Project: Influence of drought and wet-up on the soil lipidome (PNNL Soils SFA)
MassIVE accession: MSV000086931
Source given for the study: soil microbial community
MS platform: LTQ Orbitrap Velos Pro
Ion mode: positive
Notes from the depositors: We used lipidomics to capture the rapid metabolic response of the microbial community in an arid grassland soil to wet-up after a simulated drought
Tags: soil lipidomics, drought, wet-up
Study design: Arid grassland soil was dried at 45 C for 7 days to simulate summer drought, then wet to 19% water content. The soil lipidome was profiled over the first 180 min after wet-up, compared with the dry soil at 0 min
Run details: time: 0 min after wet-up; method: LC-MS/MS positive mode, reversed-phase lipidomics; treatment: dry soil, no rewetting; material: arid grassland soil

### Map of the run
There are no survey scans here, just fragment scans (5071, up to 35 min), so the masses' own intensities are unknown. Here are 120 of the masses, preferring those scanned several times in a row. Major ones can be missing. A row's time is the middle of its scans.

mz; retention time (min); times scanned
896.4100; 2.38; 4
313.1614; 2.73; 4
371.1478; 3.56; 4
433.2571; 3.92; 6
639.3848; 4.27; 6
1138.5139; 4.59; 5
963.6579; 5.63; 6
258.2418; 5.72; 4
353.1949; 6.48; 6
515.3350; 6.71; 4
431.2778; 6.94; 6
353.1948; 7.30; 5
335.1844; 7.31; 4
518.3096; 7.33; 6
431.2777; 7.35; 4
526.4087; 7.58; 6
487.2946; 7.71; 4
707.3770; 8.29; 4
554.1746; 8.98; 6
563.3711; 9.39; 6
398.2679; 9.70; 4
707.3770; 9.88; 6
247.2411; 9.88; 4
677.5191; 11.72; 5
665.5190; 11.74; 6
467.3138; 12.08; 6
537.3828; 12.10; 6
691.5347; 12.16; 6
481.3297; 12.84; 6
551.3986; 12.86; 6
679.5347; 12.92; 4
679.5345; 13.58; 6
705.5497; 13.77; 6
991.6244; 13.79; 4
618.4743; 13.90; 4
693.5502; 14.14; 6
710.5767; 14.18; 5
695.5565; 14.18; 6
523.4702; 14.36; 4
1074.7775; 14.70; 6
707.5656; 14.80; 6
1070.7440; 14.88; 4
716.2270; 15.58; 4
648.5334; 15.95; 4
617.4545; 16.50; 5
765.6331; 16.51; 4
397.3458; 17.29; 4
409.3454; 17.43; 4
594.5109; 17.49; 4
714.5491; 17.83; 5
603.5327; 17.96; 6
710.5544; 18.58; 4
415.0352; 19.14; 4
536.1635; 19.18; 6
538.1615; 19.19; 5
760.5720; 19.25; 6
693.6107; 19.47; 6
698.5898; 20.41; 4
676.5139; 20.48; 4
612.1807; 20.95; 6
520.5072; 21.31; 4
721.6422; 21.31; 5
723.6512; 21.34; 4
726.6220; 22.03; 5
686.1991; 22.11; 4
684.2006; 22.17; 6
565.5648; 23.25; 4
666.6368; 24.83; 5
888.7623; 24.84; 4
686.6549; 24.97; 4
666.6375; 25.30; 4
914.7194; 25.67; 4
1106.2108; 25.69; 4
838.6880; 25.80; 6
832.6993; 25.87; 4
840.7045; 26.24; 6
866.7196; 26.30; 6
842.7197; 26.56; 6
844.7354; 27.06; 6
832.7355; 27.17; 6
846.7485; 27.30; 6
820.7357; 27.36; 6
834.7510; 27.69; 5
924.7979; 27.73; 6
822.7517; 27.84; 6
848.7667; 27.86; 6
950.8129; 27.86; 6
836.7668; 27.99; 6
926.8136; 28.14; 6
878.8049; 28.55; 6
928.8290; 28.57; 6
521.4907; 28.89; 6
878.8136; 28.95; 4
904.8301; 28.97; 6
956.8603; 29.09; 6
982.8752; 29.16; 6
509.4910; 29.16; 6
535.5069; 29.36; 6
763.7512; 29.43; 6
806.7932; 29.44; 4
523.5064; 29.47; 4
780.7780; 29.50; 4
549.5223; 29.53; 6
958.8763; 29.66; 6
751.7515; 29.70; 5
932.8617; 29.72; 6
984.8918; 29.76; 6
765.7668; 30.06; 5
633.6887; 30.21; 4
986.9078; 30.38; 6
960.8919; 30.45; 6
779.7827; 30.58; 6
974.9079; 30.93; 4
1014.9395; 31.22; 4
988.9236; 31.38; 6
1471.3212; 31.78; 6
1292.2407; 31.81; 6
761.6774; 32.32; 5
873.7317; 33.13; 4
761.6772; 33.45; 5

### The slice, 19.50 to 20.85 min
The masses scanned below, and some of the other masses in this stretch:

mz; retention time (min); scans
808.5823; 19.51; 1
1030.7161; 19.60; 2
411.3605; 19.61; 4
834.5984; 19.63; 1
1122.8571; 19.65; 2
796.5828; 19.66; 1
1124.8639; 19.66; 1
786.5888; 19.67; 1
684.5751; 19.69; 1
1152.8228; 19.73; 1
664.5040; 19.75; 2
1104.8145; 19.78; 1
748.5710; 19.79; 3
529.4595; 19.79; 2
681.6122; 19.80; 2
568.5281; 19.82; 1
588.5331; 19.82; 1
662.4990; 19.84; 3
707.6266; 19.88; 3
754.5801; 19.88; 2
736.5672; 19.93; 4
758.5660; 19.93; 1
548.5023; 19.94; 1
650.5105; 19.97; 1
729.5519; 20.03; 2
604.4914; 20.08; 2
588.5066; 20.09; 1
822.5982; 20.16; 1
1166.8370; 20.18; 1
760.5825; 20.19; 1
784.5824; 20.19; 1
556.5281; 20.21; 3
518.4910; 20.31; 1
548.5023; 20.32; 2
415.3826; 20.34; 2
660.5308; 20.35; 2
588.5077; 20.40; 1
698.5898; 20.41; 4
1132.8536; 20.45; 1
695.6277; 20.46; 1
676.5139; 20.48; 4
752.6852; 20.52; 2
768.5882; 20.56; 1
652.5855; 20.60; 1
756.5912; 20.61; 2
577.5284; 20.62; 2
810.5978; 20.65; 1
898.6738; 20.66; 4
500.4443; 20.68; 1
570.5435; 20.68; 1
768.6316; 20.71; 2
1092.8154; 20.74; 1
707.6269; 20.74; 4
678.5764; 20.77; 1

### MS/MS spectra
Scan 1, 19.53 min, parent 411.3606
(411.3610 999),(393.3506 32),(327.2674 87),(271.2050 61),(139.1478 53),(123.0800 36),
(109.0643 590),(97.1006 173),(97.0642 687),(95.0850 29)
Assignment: Ion C29H47O+, likely [M+H]+ of C29H46O; structure open.
Peak assignments:
  411.3610: precursor
  393.3506: C29H45+ (loss of H2O)
  327.2674: C23H35O+ (loss of C6H12)
  271.2050: C19H27O+ (loss of C10H20)
  139.1478: C10H19+
  123.0800: C8H11O+
  109.0643: C7H9O+
  97.1006: C7H13+
  97.0642: C6H9O+
  95.0850: C7H11+
Ranked candidates for C29H46O [M+H]+:
  Stigmasta-4,22-dien-3-one, CCC(C=CC(C)C1CCC2C3CCC4=CC(=O)CCC4(C)C3CCC12C)C(C)C, p=0.43
  C=C(C)C(C)(C)CCC(C)C1CCC2C3CCC4=CC(=O)CCC4(C)C3CCC12C, p=0.04
  CCC(=CCC(C)C)C(C)C1CCC2C3CCC4=CC(=O)CCC4(C)C3CCC12C, p=0.03
  none of these, p=0.50

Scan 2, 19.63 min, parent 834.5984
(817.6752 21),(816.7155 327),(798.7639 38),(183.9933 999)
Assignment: Probably PC 40:6, C48H84NO8P, as [M+H]+.

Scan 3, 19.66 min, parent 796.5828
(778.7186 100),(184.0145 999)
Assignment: Ion C45H83NO8P+, likely [M+H]+ of C45H82NO8P; structure open.
Peak assignments:
  184.0145: C7H7NO3P+

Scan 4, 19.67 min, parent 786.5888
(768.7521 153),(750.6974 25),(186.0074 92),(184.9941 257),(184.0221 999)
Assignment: Tentative composition C44H83NO8P+. The selected precursor is its M+2 isotope peak.

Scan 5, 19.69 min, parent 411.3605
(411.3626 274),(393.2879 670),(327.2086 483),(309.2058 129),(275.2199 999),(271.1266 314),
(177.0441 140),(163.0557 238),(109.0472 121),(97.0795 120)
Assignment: Ion formula C29H47O+; adduct and structure open. This scan alone may not settle the call. Much of the strong signal is not assigned to this ion.

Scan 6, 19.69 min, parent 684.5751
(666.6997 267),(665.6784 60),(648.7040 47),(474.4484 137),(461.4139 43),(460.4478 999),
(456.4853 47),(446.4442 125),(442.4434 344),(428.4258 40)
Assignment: Ion C40H78NO7+, likely [M+H]+ of C40H77NO7; structure open. This scan alone may not settle the call.
Peak assignments:
  474.4484: C28H60NO4+
  460.4478: C31H58NO+

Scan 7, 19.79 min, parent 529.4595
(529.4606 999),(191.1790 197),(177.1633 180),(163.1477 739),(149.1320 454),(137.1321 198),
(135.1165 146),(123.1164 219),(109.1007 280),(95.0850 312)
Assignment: Ion C35H61O3+, likely [M+H]+ of C35H60O3; structure open.
Peak assignments:
  529.4606: precursor
  191.1790: C14H23+
  177.1633: C13H21+
  163.1477: C12H19+
  149.1320: C11H17+
  137.1321: C10H17+
  135.1165: C10H15+
  123.1164: C9H15+
  109.1007: C8H13+
  95.0850: C7H11+

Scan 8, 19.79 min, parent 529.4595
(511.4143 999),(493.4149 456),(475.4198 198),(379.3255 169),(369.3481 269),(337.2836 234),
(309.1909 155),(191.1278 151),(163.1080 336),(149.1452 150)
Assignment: Ion formula C35H61O3+; adduct and structure open. This scan alone may not settle the call. Much of the strong signal is not assigned to this ion.

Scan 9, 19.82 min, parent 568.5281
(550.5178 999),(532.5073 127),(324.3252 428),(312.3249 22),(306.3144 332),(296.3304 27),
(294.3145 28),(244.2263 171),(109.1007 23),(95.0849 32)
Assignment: A weak lead: Cer 35:1;O3, C35H69NO4, [M+H]+.
Peak assignments:
  550.5178: C35H68NO3+ (loss of H2O)
  532.5073: C35H66NO2+ (loss of 2 H2O)
  324.3252: C21H42NO+
  306.3144: C21H40N+
  244.2263: C14H30NO2+

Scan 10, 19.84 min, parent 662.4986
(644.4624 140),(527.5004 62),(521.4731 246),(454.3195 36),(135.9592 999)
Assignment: Reads as inorganic or metal-containing ion. This scan alone may not settle the call.

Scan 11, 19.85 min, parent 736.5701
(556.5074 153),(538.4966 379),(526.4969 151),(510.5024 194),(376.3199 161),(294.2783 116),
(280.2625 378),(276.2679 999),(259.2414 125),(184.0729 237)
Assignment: Ion C43H78NO8+, likely [M+H]+ of C43H77NO8; structure open.
Peak assignments:
  556.5074: C37H66NO2+ (loss of C6H12O6)
  538.4966: C37H64NO+ (loss of C6H14O7)
  526.4969: C36H64NO+
  510.5024: C36H64N+
  376.3199: C24H42NO2+
  294.2783: C19H36NO+
  280.2625: C18H34NO+
  276.2679: C19H34N+
  259.2414: C19H31+

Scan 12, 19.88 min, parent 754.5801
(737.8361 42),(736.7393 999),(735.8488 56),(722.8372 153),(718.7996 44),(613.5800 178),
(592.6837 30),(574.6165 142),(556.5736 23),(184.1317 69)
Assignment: Tentative composition C43H80NO9+. This ion alone may not settle the call. Much of the strong signal is not assigned to this ion.

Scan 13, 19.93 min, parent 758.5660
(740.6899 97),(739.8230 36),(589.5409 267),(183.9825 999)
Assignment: Tentative composition C42H81NO8P+. This scan alone may not settle the call. Much of the strong signal is not assigned to this ion.

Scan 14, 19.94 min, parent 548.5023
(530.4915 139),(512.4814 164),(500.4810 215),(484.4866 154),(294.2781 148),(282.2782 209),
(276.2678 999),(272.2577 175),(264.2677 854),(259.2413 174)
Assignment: [M+H]+ of Cer 35:3;O2, C35H65NO3 (rule-based lipid annotation).
Peak assignments:
  530.4915: C35H64NO2+ (loss of H2O)
  512.4814: C35H62NO+ (loss of 2 H2O)
  500.4810: C34H62NO+ (loss of CH4O2)
  484.4866: C34H62N+ (loss of CH2O2 + H2O)
  294.2781: C19H36NO+
  282.2782: C18H36NO+
  276.2678: C19H34N+
  272.2577: C16H34NO2+
  264.2677: C18H34N+
  259.2413: C19H31+

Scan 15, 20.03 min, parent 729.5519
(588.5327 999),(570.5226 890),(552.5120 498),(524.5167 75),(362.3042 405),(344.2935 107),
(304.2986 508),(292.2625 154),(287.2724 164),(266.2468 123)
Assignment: A weak lead: PE-Cer 38:3;O3, C40H77N2O7P, [M+H]+.
Peak assignments:
  588.5327: C38H70NO3+ (loss of C2H8NO4P)
  570.5226: C38H68NO2+
  552.5120: C38H66NO+
  524.5167: C37H66N+
  362.3042: C23H40NO2+
  344.2935: C23H38NO+
  304.2986: C21H38N+
  292.2625: C19H34NO+
  287.2724: C21H35+
  266.2468: C17H32NO+

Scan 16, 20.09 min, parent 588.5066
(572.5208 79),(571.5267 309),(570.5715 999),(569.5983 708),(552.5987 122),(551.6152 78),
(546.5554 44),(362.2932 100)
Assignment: Reads as inorganic or metal-containing ion.

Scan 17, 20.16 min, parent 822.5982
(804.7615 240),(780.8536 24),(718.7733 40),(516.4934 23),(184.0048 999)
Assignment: Tentative composition C47H85NO8P+. This scan alone may not settle the call. Much of the strong signal is not assigned to this ion.

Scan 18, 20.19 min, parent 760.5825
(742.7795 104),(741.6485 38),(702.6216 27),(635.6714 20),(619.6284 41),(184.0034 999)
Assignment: Tentative composition C42H83NO8P+. This scan alone may not settle the call.

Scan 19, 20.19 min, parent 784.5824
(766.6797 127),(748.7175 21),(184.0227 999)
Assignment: Probably PC 36:3, C44H82NO8P, as [M+H]+.
Peak assignments:
  184.0227: C7H6NO5+

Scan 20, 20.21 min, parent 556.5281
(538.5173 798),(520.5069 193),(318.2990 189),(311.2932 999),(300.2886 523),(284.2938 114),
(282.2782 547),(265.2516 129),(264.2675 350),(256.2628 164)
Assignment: Ion formula C34H70NO4+; adduct and structure open.
Peak assignments:
  538.5173: C34H68NO3+ (loss of H2O)
  520.5069: C34H66NO2+ (loss of 2 H2O)
  318.2990: C18H40NO3+
  311.2932: C20H39O2+
  300.2886: C18H38NO2+
  284.2938: C18H38NO+
  282.2782: C18H36NO+
  265.2516: C18H33O+
  264.2675: C18H34N+
  256.2628: C16H34NO+

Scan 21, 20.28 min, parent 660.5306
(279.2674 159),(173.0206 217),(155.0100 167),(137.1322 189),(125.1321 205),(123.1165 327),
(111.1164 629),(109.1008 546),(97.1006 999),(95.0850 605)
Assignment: Tentative composition C37H75NO6P+.
Peak assignments:
  279.2674: C19H35O+
  173.0206: C3H10O6P+
  155.0100: C3H8O5P+
  137.1322: C10H17+
  125.1321: C9H17+
  123.1165: C9H15+
  111.1164: C8H15+
  109.1008: C8H13+
  97.1006: C7H13+
  95.0850: C7H11+

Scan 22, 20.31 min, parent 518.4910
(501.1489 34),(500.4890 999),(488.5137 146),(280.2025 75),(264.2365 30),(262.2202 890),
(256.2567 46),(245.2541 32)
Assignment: Ion formula C34H64NO2+; adduct and structure open. This scan alone may not settle the call. Much of the strong signal is not assigned to this ion.

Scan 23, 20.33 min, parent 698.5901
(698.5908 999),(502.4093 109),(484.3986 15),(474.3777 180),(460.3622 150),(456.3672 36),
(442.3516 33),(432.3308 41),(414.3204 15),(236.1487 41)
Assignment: [M+H]+ of DGTS 31:0, C41H79NO7 (rule-based lipid annotation).
Peak assignments:
  698.5908: precursor
  502.4093: C28H56NO6+ (loss of C13H24O)
  484.3986: C28H54NO5+
  474.3777: C26H52NO6+
  460.3622: C25H50NO6+
  456.3672: C26H50NO5+
  442.3516: C25H48NO5+
  432.3308: C23H46NO6+
  414.3204: C23H44NO5+
  236.1487: C10H22NO5+

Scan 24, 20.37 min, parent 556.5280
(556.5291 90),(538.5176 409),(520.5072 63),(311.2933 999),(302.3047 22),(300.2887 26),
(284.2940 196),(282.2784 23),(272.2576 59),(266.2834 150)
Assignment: Ion C34H70NO4+, likely [M+H]+ of C34H69NO4; structure open. Likely class: Sphingolipids.
Peak assignments:
  556.5291: precursor
  538.5176: C34H68NO3+ (loss of H2O)
  520.5072: C34H66NO2+ (loss of 2 H2O)
  311.2933: C20H39O2+
  284.2940: C18H38NO+
  272.2576: C16H34NO2+
  266.2834: C18H36N+

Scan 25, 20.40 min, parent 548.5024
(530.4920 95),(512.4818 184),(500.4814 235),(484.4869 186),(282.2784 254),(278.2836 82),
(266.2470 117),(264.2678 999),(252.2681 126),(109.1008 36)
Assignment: Fragments are those of a ceramide. Mass fits Cer 18:1;O2/17:2, C35H65NO3, as [M+H]+.
Peak assignments:
  530.4920: C35H64NO2+ (loss of H2O)
  512.4818: C35H62NO+ (loss of 2 H2O)
  500.4814: C34H62NO+ (loss of CH4O2)
  484.4869: C34H62N+ (loss of CH2O2 + H2O)
  282.2784: C18H36NO+
  278.2836: C19H36N+
  266.2470: C17H32NO+
  264.2678: C18H34N+
  252.2681: C17H34N+

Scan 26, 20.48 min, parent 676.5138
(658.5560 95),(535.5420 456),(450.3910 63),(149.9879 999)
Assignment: Reads as inorganic or metal-containing ion. This scan alone may not settle the call.

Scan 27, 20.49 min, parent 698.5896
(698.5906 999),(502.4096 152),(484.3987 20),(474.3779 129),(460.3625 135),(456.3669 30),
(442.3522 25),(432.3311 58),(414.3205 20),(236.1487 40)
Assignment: DGTS or DGTA betaine lipid; DGTS 31:0; C41H79NO7; [M+H]+.
Peak assignments:
  698.5906: precursor
  502.4096: C28H56NO6+ (loss of C13H24O)
  484.3987: C28H54NO5+
  474.3779: C26H52NO6+
  460.3625: C25H50NO6+
  456.3669: C26H50NO5+
  442.3522: C25H48NO5+
  432.3311: C23H46NO6+
  414.3205: C23H44NO5+
  236.1487: C10H22NO5+

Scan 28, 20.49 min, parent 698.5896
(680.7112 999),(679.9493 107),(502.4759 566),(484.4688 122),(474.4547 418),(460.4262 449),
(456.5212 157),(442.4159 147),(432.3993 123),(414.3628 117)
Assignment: Ion formula C41H80NO7+; adduct and structure open. This scan alone may not settle the call.

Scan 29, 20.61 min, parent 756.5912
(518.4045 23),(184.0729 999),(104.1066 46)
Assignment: The ion is best explained as C43H83NO7P+.
Peak assignments:
  184.0729: C5H15NO4P+
  104.1066: C5H14NO+

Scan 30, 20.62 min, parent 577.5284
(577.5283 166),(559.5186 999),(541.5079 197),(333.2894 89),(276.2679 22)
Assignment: Tentative composition C36H69N2O3+.
Peak assignments:
  577.5283: precursor
  559.5186: C36H67N2O2+ (loss of H2O)
  541.5079: C36H65N2O+ (loss of 2 H2O)
  333.2894: C21H37N2O+
Ranked candidates for C36H68N2O3 [M+H]+:
  2,3-bis(2-hydroxypentadecylamino)phenol, CCCCCCCCCCCCCC(O)CNc1cccc(O)c1NCC(O)CCCCCCCCCCCCC, p=0.21
  none of these, p=0.79

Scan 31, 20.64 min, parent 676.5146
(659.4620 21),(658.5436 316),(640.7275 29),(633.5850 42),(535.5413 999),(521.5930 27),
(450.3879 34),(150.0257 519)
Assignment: Reads as inorganic or metal-containing ion. This scan alone may not settle the call.

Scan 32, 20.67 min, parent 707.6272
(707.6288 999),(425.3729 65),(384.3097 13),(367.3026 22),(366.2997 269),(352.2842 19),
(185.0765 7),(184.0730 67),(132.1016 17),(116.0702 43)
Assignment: Fragments with one fitting formula: 132.1016 C6H14NO2+, 116.0702 C5H10NO2+. Ranked ion formulas (unconfirmed): C43H83N2O5+ 0.50. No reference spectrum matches.

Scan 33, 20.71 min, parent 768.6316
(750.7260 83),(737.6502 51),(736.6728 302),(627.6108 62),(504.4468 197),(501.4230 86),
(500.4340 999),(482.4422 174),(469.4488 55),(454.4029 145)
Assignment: Tentative composition C45H86NO8+. This scan alone may not settle the call.

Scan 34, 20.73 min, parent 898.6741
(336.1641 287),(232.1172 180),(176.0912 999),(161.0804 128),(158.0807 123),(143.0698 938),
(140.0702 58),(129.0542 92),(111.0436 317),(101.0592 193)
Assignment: Fragments with one fitting formula: 158.0807 C7H12NO3+, 143.0698 C7H11O3+, 140.0702 C7H10NO2+, 129.0542 C6H9O3+, 111.0436 C6H7O2+. No confident formula. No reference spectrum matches.

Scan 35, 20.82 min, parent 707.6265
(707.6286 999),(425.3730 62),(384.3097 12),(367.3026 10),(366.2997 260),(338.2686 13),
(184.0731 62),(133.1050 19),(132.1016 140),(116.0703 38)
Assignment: Ranked ion formulas (unconfirmed): C43H83N2O5+ 0.64. Assuming C43H83N2O5+: assigned ions: 425.3730 C25H49N2O3+, 384.3097 C22H42NO4+, 366.2997 C22H40NO3+, 338.2686 C20H36NO3+, 132.1016 C6H14NO2+, 116.0703 C5H10NO2+. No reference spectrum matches.

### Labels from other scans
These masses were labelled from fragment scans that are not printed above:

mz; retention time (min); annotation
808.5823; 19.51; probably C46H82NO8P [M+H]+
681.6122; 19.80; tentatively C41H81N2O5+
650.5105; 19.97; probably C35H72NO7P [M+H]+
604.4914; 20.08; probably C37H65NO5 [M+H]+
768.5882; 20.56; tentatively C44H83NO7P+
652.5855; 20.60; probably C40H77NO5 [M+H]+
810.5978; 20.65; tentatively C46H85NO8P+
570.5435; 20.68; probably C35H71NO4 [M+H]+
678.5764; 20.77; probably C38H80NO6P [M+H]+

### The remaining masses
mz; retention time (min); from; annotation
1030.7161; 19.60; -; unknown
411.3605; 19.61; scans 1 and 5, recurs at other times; probably C29H46O [M+H]+ (perhaps background, or a peak's tail)
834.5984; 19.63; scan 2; likely PC 40:6, C48H84NO8P [M+H]+
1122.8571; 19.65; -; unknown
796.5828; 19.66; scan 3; probably C45H82NO8P [M+H]+
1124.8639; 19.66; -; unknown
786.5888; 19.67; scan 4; perhaps an isotope peak of C44H83NO8P+
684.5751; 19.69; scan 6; probably C40H77NO7 [M+H]+
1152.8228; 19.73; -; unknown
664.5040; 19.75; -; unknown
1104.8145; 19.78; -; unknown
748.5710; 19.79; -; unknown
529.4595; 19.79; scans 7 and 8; probably C35H60O3 [M+H]+
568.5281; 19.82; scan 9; tentatively Cer 35:1;O3, C35H69NO4 [M+H]+
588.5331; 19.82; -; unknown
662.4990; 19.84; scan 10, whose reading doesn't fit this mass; unknown
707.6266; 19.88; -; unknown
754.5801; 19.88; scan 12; tentatively C43H80NO9+ (the spectrum may be mixed)
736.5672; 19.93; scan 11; probably C43H77NO8 [M+H]+
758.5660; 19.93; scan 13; tentatively C42H81NO8P+ (the spectrum may be mixed)
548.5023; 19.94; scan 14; Cer 35:3;O2, C35H65NO3 [M+H]+
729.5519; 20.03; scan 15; tentatively PE-Cer 38:3;O3, C40H77N2O7P [M+H]+
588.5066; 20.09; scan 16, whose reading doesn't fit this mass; unknown
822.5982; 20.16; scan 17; tentatively C47H85NO8P+ (the spectrum may be mixed)
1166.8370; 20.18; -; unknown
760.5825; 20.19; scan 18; tentatively C42H83NO8P+
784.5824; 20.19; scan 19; likely PC 36:3, C44H82NO8P [M+H]+
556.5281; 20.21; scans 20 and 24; probably C34H69NO4 [M+H]+
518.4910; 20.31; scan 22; probably C34H64NO2+ (the spectrum may be mixed)
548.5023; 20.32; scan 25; Cer 18:1;O2/17:2, C35H65NO3 [M+H]+
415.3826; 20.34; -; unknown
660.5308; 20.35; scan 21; tentatively C37H75NO6P+
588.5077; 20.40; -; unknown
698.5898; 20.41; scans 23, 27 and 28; DGTS 31:0, C41H79NO7 [M+H]+
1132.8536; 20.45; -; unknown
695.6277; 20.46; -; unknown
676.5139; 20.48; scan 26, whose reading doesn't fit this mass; unknown
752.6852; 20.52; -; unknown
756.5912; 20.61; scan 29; C43H83NO7P+
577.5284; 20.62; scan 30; tentatively C36H69N2O3+
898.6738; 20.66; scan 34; unknown
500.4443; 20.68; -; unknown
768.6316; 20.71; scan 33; tentatively C45H86NO8+
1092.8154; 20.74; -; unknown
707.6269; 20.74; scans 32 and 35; unknown